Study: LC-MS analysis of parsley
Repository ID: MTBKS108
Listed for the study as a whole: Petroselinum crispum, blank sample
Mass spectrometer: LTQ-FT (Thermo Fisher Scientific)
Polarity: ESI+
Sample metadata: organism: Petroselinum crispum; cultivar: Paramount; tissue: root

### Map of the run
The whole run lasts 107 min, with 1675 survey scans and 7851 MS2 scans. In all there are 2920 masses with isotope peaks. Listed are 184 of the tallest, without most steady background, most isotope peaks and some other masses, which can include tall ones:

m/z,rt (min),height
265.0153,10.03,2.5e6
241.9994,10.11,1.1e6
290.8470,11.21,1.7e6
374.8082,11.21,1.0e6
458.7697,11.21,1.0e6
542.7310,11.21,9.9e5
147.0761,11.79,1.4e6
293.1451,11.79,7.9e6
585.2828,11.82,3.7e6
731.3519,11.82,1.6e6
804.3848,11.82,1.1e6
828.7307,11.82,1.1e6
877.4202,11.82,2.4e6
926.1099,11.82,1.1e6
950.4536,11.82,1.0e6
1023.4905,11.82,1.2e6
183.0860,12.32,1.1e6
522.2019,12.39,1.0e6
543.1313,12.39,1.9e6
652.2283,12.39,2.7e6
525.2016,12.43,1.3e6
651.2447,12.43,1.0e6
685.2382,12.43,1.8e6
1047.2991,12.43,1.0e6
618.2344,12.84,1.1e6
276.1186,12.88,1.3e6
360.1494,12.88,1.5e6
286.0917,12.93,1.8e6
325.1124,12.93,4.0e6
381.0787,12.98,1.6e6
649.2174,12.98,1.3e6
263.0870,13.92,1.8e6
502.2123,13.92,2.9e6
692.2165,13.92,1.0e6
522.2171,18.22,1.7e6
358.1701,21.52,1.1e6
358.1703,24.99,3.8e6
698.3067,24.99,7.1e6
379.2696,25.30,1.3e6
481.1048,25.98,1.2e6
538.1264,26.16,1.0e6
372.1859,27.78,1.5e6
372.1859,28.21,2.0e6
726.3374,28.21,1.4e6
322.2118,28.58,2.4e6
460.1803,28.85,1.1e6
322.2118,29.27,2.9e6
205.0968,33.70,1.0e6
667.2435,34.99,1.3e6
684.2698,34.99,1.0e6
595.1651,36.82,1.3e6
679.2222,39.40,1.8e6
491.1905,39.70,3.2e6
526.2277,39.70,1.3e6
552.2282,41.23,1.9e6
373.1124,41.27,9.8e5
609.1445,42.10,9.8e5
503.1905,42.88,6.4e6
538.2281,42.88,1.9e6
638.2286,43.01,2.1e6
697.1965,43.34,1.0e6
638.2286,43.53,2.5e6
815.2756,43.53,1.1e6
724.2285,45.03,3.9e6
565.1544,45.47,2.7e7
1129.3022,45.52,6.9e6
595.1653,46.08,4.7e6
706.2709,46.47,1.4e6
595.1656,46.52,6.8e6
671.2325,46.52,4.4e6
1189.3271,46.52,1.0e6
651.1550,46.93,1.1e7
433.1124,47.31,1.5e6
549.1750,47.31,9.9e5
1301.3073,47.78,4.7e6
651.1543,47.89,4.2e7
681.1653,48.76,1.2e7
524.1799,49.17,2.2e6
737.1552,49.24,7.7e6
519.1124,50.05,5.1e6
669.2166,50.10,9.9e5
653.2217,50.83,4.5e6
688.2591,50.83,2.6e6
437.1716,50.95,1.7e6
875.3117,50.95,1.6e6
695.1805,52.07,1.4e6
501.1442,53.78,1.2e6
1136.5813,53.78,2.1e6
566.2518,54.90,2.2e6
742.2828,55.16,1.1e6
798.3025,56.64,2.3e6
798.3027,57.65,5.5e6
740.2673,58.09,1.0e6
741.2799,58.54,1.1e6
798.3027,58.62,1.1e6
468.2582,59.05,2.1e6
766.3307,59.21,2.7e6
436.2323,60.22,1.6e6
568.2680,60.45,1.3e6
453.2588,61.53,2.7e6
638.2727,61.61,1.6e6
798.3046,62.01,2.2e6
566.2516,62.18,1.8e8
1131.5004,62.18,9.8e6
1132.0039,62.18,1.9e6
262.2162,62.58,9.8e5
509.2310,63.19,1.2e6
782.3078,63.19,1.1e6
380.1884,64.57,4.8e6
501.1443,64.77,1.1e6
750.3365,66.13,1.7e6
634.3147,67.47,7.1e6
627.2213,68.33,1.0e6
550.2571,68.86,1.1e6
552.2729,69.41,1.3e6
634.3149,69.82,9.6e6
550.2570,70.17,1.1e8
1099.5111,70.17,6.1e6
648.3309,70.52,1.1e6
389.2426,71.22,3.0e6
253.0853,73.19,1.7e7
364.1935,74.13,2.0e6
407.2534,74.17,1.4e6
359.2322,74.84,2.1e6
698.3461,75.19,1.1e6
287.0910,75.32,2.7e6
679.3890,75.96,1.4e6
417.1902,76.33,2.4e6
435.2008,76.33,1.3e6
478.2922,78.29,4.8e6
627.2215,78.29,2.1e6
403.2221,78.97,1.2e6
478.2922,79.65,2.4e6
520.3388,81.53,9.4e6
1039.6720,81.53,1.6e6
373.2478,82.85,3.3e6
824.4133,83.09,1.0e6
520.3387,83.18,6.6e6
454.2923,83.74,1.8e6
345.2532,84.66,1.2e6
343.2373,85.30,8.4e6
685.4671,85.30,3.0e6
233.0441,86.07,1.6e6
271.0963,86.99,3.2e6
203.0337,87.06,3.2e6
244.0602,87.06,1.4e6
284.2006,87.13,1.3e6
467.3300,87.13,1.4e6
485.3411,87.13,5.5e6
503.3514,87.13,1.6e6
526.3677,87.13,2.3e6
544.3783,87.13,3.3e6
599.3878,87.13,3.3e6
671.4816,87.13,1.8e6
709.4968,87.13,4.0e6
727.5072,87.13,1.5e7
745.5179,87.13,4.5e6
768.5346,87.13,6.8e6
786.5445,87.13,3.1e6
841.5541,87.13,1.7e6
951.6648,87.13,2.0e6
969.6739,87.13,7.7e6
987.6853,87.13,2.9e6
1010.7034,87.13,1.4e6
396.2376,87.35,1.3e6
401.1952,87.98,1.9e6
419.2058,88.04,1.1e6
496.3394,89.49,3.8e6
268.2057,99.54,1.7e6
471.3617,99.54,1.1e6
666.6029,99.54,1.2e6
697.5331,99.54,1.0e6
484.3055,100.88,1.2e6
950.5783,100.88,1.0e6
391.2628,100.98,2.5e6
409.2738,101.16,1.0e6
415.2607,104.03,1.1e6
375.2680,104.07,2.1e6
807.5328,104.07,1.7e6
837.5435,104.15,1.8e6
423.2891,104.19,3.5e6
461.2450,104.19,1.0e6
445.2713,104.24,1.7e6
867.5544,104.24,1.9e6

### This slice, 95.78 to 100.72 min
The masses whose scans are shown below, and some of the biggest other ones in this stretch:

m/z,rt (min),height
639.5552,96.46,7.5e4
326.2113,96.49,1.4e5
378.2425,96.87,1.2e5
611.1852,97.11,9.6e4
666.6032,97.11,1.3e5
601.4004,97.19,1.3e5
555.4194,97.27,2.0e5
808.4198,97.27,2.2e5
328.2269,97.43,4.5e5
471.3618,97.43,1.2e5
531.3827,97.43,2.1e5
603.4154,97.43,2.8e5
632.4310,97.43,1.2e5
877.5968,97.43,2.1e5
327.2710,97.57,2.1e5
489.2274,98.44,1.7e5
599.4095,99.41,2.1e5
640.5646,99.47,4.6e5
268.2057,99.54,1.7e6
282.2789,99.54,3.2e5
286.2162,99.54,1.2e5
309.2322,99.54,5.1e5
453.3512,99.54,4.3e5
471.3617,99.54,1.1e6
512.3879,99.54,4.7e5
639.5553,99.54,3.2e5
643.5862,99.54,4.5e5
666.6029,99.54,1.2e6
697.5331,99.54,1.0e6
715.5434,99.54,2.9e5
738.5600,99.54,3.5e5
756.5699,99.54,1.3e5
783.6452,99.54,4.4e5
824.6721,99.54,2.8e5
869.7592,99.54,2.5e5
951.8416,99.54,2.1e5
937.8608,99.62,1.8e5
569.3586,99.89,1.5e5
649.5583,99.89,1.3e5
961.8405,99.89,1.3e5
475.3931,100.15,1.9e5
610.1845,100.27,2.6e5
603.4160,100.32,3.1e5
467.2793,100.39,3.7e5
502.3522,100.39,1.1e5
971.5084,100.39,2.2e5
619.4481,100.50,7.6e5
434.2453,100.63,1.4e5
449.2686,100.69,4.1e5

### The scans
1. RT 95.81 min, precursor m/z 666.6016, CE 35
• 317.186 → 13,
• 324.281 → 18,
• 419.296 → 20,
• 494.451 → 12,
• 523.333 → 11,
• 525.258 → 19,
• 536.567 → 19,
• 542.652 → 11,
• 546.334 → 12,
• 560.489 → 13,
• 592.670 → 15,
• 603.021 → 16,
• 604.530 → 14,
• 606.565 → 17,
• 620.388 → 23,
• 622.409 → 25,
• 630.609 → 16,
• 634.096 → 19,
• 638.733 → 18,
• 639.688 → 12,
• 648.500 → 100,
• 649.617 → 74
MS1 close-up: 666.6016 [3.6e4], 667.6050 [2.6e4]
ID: Best ion formula, uncertain: C41H80NO5+. A better scan would help confirm this. Some main peaks are unassigned, so the spectrum may be mixed.

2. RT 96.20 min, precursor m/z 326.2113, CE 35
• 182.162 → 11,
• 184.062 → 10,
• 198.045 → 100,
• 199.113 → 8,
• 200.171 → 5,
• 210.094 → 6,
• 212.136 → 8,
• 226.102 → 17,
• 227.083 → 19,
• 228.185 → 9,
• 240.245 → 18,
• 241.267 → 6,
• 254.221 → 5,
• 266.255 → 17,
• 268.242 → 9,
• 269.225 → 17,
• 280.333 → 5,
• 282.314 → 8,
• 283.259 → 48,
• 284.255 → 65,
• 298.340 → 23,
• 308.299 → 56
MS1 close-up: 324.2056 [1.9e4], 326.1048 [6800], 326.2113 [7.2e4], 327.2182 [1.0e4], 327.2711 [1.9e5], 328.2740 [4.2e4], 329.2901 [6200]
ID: Best ion formula, uncertain: C21H28NO2+. A better scan would help confirm this. Some main peaks are unassigned, so the spectrum may be mixed.

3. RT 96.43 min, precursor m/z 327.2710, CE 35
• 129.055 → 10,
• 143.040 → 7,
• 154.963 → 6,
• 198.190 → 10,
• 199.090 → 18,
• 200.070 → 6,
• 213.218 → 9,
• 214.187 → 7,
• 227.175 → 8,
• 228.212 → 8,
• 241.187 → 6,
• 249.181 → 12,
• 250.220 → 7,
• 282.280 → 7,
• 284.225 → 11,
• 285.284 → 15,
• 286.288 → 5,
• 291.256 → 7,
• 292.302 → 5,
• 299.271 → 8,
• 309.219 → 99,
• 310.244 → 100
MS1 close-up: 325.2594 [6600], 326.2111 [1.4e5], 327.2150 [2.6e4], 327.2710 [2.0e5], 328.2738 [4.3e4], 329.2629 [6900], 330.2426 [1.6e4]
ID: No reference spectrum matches. Formula: undetermined. Precursor loses NH3 to 310.244.

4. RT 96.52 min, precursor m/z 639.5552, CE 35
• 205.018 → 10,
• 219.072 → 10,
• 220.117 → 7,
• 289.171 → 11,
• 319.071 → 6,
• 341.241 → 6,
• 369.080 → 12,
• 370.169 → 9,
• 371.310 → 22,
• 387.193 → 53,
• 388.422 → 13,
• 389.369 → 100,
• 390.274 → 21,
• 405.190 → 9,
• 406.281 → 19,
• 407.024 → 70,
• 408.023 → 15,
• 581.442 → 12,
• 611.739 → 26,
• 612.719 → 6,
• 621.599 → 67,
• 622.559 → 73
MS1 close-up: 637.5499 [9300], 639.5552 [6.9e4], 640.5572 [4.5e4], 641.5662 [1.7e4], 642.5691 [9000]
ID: Best ion formula, uncertain: C39H75O6+. A better scan would help confirm this. Some main peaks are unassigned, so the spectrum may be mixed.

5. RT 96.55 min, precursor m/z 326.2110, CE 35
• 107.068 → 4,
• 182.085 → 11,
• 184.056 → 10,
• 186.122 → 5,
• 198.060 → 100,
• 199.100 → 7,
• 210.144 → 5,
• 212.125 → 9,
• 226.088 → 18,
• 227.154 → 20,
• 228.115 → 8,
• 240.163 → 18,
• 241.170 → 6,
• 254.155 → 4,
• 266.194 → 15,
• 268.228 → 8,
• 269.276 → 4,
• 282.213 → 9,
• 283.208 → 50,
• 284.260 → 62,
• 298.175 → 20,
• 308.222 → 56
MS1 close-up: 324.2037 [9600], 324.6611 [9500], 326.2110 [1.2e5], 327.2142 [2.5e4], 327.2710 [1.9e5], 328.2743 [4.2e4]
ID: Best ion formula, uncertain: C21H28NO2+. Some main peaks are unassigned, so the spectrum may be mixed.

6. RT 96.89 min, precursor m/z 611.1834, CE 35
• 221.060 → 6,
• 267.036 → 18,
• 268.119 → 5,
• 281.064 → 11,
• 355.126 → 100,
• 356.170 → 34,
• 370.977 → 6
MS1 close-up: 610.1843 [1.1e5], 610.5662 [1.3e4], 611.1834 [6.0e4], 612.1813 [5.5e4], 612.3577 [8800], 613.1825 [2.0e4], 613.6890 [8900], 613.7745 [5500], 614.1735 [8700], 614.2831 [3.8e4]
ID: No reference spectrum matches. Formula: undetermined.

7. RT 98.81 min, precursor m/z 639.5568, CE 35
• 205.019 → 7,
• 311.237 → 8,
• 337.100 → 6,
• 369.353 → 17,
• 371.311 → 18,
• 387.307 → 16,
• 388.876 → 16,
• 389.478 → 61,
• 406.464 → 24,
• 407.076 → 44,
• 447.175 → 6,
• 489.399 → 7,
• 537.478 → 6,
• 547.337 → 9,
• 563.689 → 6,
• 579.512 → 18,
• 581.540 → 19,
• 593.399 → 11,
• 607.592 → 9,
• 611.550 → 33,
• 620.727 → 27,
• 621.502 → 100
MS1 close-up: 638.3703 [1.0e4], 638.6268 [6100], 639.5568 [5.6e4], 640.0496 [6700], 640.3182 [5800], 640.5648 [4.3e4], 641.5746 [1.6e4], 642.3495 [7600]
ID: Best ion formula, uncertain: C39H75O6+. A better scan would help confirm this. Some main peaks are unassigned, so the spectrum may be mixed.

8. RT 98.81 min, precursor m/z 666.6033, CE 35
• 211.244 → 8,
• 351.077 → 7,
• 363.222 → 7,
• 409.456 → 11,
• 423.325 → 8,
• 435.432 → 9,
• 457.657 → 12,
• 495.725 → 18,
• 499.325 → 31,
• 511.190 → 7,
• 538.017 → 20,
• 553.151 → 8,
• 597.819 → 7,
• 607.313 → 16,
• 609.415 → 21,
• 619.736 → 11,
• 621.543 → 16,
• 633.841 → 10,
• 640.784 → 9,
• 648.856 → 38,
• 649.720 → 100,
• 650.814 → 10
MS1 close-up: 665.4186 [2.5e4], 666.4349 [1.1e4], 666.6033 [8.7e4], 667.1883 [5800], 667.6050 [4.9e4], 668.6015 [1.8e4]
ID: Best ion formula, uncertain: C41H80NO5+. A better scan would help confirm this. Some main peaks are unassigned, so the spectrum may be mixed.

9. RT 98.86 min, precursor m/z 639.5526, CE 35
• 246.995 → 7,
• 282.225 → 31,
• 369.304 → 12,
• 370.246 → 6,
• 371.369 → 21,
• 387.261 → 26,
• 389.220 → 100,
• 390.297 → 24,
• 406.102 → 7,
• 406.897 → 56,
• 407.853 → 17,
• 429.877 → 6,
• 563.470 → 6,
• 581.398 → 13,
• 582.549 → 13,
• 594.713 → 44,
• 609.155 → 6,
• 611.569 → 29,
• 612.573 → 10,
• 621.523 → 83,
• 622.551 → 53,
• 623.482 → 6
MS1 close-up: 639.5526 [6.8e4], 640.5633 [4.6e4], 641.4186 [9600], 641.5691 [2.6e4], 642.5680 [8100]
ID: Best ion formula, uncertain: C39H75O6+. A better scan would help confirm this. Some main peaks are unassigned, so the spectrum may be mixed.

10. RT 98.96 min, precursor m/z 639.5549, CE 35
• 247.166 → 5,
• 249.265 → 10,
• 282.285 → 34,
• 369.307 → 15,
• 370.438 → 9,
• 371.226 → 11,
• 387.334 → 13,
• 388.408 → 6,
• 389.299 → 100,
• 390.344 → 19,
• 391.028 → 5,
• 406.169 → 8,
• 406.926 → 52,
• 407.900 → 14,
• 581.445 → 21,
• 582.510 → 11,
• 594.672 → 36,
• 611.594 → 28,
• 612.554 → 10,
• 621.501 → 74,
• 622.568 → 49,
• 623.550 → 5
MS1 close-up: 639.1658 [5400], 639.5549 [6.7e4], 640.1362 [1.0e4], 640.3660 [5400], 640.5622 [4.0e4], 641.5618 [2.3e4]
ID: Best ion formula, uncertain: C39H75O6+. A better scan would help confirm this. Some main peaks are unassigned, so the spectrum may be mixed.

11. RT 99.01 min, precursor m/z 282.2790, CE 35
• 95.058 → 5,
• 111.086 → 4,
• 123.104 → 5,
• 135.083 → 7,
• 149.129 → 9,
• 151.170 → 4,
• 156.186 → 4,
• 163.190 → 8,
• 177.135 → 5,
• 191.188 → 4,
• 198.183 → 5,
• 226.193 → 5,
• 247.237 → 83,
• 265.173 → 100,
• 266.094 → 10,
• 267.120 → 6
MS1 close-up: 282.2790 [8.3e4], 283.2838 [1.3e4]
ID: Best ion formula, uncertain: C18H36NO+. Some main peaks are unassigned, so the spectrum may be mixed.

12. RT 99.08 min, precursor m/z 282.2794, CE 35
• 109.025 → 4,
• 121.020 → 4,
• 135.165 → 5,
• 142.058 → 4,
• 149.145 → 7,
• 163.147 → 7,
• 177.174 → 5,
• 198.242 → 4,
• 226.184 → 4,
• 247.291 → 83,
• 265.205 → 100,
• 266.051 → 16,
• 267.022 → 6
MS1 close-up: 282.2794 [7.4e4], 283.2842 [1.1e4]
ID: Best ion formula, uncertain: C18H36NO+. Some main peaks are unassigned, so the spectrum may be mixed.

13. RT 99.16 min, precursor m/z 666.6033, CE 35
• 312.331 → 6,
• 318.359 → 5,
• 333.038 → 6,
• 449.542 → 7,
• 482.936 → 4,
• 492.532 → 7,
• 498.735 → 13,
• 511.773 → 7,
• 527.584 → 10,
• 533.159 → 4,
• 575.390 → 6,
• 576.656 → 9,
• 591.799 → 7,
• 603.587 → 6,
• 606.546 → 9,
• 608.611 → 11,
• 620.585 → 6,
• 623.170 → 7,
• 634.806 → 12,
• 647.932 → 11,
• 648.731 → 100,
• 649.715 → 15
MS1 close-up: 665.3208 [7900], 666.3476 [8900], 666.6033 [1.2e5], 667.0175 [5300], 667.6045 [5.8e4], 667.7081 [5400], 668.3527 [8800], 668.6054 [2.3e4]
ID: Best ion formula, uncertain: C41H80NO5+. A better scan would help confirm this. Some main peaks are unassigned, so the spectrum may be mixed.

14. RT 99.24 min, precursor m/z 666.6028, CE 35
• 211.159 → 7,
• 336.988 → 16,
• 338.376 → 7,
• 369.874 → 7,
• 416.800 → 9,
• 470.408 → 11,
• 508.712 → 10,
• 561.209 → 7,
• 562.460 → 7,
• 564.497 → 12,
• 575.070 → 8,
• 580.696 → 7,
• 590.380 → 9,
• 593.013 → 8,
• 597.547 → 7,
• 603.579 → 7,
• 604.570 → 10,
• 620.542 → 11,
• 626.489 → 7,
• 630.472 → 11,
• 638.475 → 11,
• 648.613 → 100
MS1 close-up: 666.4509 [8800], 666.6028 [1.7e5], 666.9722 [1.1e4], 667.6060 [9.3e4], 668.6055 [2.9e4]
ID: Best ion formula, uncertain: C41H80NO5+. A better scan would help confirm this. Some main peaks are unassigned, so the spectrum may be mixed.

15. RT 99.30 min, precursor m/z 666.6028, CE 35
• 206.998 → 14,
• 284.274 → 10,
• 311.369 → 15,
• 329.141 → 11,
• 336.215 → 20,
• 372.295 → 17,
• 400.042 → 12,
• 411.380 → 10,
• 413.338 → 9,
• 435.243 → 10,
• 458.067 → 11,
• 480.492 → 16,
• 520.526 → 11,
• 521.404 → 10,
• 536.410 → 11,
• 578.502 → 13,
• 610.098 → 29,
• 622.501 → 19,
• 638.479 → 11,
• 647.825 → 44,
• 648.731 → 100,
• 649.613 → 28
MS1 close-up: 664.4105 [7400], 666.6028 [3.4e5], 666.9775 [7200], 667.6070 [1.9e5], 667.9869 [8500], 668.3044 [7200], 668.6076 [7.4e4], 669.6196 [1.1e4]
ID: Best ion formula, uncertain: C41H80NO5+. A better scan would help confirm this. Some main peaks are unassigned, so the spectrum may be mixed.

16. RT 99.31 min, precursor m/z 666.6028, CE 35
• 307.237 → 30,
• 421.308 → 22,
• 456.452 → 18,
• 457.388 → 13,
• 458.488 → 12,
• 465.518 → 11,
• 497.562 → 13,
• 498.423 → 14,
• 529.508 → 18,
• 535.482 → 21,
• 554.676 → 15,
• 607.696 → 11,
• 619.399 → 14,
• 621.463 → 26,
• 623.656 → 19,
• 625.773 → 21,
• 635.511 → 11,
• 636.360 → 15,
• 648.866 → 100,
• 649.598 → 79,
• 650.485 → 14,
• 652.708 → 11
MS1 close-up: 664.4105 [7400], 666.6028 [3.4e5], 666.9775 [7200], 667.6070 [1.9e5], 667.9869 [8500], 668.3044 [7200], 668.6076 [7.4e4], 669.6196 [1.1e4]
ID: Best ion formula, uncertain: C41H80NO5+. A better scan would help confirm this. Some main peaks are unassigned, so the spectrum may be mixed.

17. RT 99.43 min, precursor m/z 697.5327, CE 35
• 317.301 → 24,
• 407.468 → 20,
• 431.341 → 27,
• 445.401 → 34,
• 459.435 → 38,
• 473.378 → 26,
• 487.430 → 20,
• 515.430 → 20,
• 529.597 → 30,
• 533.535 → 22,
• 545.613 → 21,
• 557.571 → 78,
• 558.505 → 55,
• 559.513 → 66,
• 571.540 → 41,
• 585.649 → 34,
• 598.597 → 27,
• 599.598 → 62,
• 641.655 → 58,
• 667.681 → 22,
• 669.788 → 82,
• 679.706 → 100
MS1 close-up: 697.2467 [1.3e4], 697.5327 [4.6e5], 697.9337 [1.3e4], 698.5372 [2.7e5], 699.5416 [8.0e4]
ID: Reads as inorganic or metal-containing ion.

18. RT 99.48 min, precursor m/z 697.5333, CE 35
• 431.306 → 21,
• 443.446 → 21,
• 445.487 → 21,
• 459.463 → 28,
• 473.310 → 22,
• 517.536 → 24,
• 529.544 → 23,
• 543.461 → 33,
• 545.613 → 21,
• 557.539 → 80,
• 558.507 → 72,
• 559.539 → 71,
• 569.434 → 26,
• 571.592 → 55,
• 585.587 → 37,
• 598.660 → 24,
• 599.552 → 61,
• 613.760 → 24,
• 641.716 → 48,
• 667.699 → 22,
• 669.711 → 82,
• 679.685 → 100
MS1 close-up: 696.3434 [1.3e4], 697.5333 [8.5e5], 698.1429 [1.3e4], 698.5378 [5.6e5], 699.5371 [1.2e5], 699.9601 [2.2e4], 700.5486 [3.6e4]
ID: Reads as inorganic or metal-containing ion.

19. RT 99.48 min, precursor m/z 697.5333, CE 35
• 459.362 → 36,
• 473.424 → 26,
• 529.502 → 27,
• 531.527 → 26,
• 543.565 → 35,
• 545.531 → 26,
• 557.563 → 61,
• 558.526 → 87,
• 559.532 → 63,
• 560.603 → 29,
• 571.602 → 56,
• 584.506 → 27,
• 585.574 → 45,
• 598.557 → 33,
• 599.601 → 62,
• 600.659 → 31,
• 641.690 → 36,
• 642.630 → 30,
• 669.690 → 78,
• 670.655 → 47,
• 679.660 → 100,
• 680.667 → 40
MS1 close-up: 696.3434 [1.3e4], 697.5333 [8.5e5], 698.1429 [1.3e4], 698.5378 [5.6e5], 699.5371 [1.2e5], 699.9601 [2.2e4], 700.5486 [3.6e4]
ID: Reads as inorganic or metal-containing ion.

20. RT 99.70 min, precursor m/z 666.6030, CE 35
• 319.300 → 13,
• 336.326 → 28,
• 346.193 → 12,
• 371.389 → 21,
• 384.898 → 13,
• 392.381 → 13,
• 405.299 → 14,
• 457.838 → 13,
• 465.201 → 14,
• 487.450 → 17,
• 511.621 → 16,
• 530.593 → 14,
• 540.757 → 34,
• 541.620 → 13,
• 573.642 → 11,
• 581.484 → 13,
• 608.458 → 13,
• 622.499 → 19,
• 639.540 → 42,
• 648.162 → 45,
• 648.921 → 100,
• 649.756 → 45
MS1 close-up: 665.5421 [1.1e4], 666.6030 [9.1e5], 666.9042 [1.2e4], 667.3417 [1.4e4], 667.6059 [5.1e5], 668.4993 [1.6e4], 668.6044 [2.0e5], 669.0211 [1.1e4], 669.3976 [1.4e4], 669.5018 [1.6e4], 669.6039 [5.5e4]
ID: Best ion formula, uncertain: C41H80NO5+. A better scan would help confirm this. Some main peaks are unassigned, so the spectrum may be mixed.

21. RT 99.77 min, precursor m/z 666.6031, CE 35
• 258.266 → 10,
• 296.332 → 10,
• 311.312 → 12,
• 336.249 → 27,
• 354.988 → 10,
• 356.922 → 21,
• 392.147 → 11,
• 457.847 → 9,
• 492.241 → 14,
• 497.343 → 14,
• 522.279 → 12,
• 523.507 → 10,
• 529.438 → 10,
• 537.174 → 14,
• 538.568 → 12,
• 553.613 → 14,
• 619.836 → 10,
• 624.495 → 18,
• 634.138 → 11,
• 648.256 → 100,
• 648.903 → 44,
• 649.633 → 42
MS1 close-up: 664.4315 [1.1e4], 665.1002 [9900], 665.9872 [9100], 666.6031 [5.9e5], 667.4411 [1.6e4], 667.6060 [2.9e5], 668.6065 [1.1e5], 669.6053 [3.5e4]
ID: Best ion formula, uncertain: C41H80NO5+. A better scan would help confirm this. Some main peaks are unassigned, so the spectrum may be mixed.

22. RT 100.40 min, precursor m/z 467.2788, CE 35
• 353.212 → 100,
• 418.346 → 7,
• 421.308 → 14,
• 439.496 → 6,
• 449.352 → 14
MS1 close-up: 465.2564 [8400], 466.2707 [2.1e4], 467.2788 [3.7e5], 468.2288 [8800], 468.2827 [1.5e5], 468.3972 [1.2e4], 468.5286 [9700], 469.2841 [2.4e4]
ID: Best ion formula, uncertain: C29H39O5+.
Assigned peaks:
  353.212: C23H29O3+

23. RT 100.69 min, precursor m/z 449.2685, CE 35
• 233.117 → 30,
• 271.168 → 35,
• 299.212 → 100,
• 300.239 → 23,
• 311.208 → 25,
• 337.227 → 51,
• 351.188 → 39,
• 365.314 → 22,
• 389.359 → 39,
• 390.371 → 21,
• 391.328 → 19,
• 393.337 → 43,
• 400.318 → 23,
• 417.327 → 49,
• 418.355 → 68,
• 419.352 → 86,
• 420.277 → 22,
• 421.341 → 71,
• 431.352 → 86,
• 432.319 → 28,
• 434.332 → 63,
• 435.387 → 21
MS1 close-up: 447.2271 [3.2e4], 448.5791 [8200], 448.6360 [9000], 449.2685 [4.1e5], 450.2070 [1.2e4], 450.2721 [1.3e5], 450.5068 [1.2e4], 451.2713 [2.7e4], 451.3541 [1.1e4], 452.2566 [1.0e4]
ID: Best ion formula, uncertain: C29H37O4+. Some main peaks are unassigned, so the spectrum may be mixed.

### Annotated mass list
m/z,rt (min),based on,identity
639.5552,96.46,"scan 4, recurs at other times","tentatively C39H75O6+ (the spectrum may be mixed) (perhaps background, or a peak's tail)"
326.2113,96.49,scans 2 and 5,tentatively C21H28NO2+ (the spectrum may be mixed)
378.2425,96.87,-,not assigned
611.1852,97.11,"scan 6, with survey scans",probably an isotope peak of 610.1843
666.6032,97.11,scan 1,tentatively C41H80NO5+ (the spectrum may be mixed)
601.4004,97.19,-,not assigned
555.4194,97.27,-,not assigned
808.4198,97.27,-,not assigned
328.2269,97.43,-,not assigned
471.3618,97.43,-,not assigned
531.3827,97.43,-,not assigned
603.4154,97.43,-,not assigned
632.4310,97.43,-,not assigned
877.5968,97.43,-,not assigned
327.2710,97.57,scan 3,not assigned
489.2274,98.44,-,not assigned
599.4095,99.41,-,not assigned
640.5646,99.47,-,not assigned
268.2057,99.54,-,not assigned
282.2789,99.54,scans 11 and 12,tentatively C18H36NO+ (the spectrum may be mixed)
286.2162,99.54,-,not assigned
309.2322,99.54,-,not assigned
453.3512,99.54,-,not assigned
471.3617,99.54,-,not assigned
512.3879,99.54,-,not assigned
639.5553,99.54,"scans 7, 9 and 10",tentatively C39H75O6+ (the spectrum may be mixed)
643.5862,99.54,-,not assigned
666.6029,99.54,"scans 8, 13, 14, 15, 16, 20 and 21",tentatively C41H80NO5+ (the spectrum may be mixed)
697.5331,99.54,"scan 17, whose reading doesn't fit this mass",not assigned
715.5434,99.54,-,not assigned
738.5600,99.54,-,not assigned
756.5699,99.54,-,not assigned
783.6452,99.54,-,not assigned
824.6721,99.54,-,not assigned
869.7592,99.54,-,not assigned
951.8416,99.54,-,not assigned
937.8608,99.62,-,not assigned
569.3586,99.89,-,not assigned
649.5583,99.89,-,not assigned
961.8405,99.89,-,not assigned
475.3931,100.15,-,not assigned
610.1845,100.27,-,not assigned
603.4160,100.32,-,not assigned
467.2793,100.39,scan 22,tentatively C29H39O5+
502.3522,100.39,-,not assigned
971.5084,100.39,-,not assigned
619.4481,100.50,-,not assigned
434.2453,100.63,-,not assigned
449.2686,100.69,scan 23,tentatively C29H37O4+ (the spectrum may be mixed)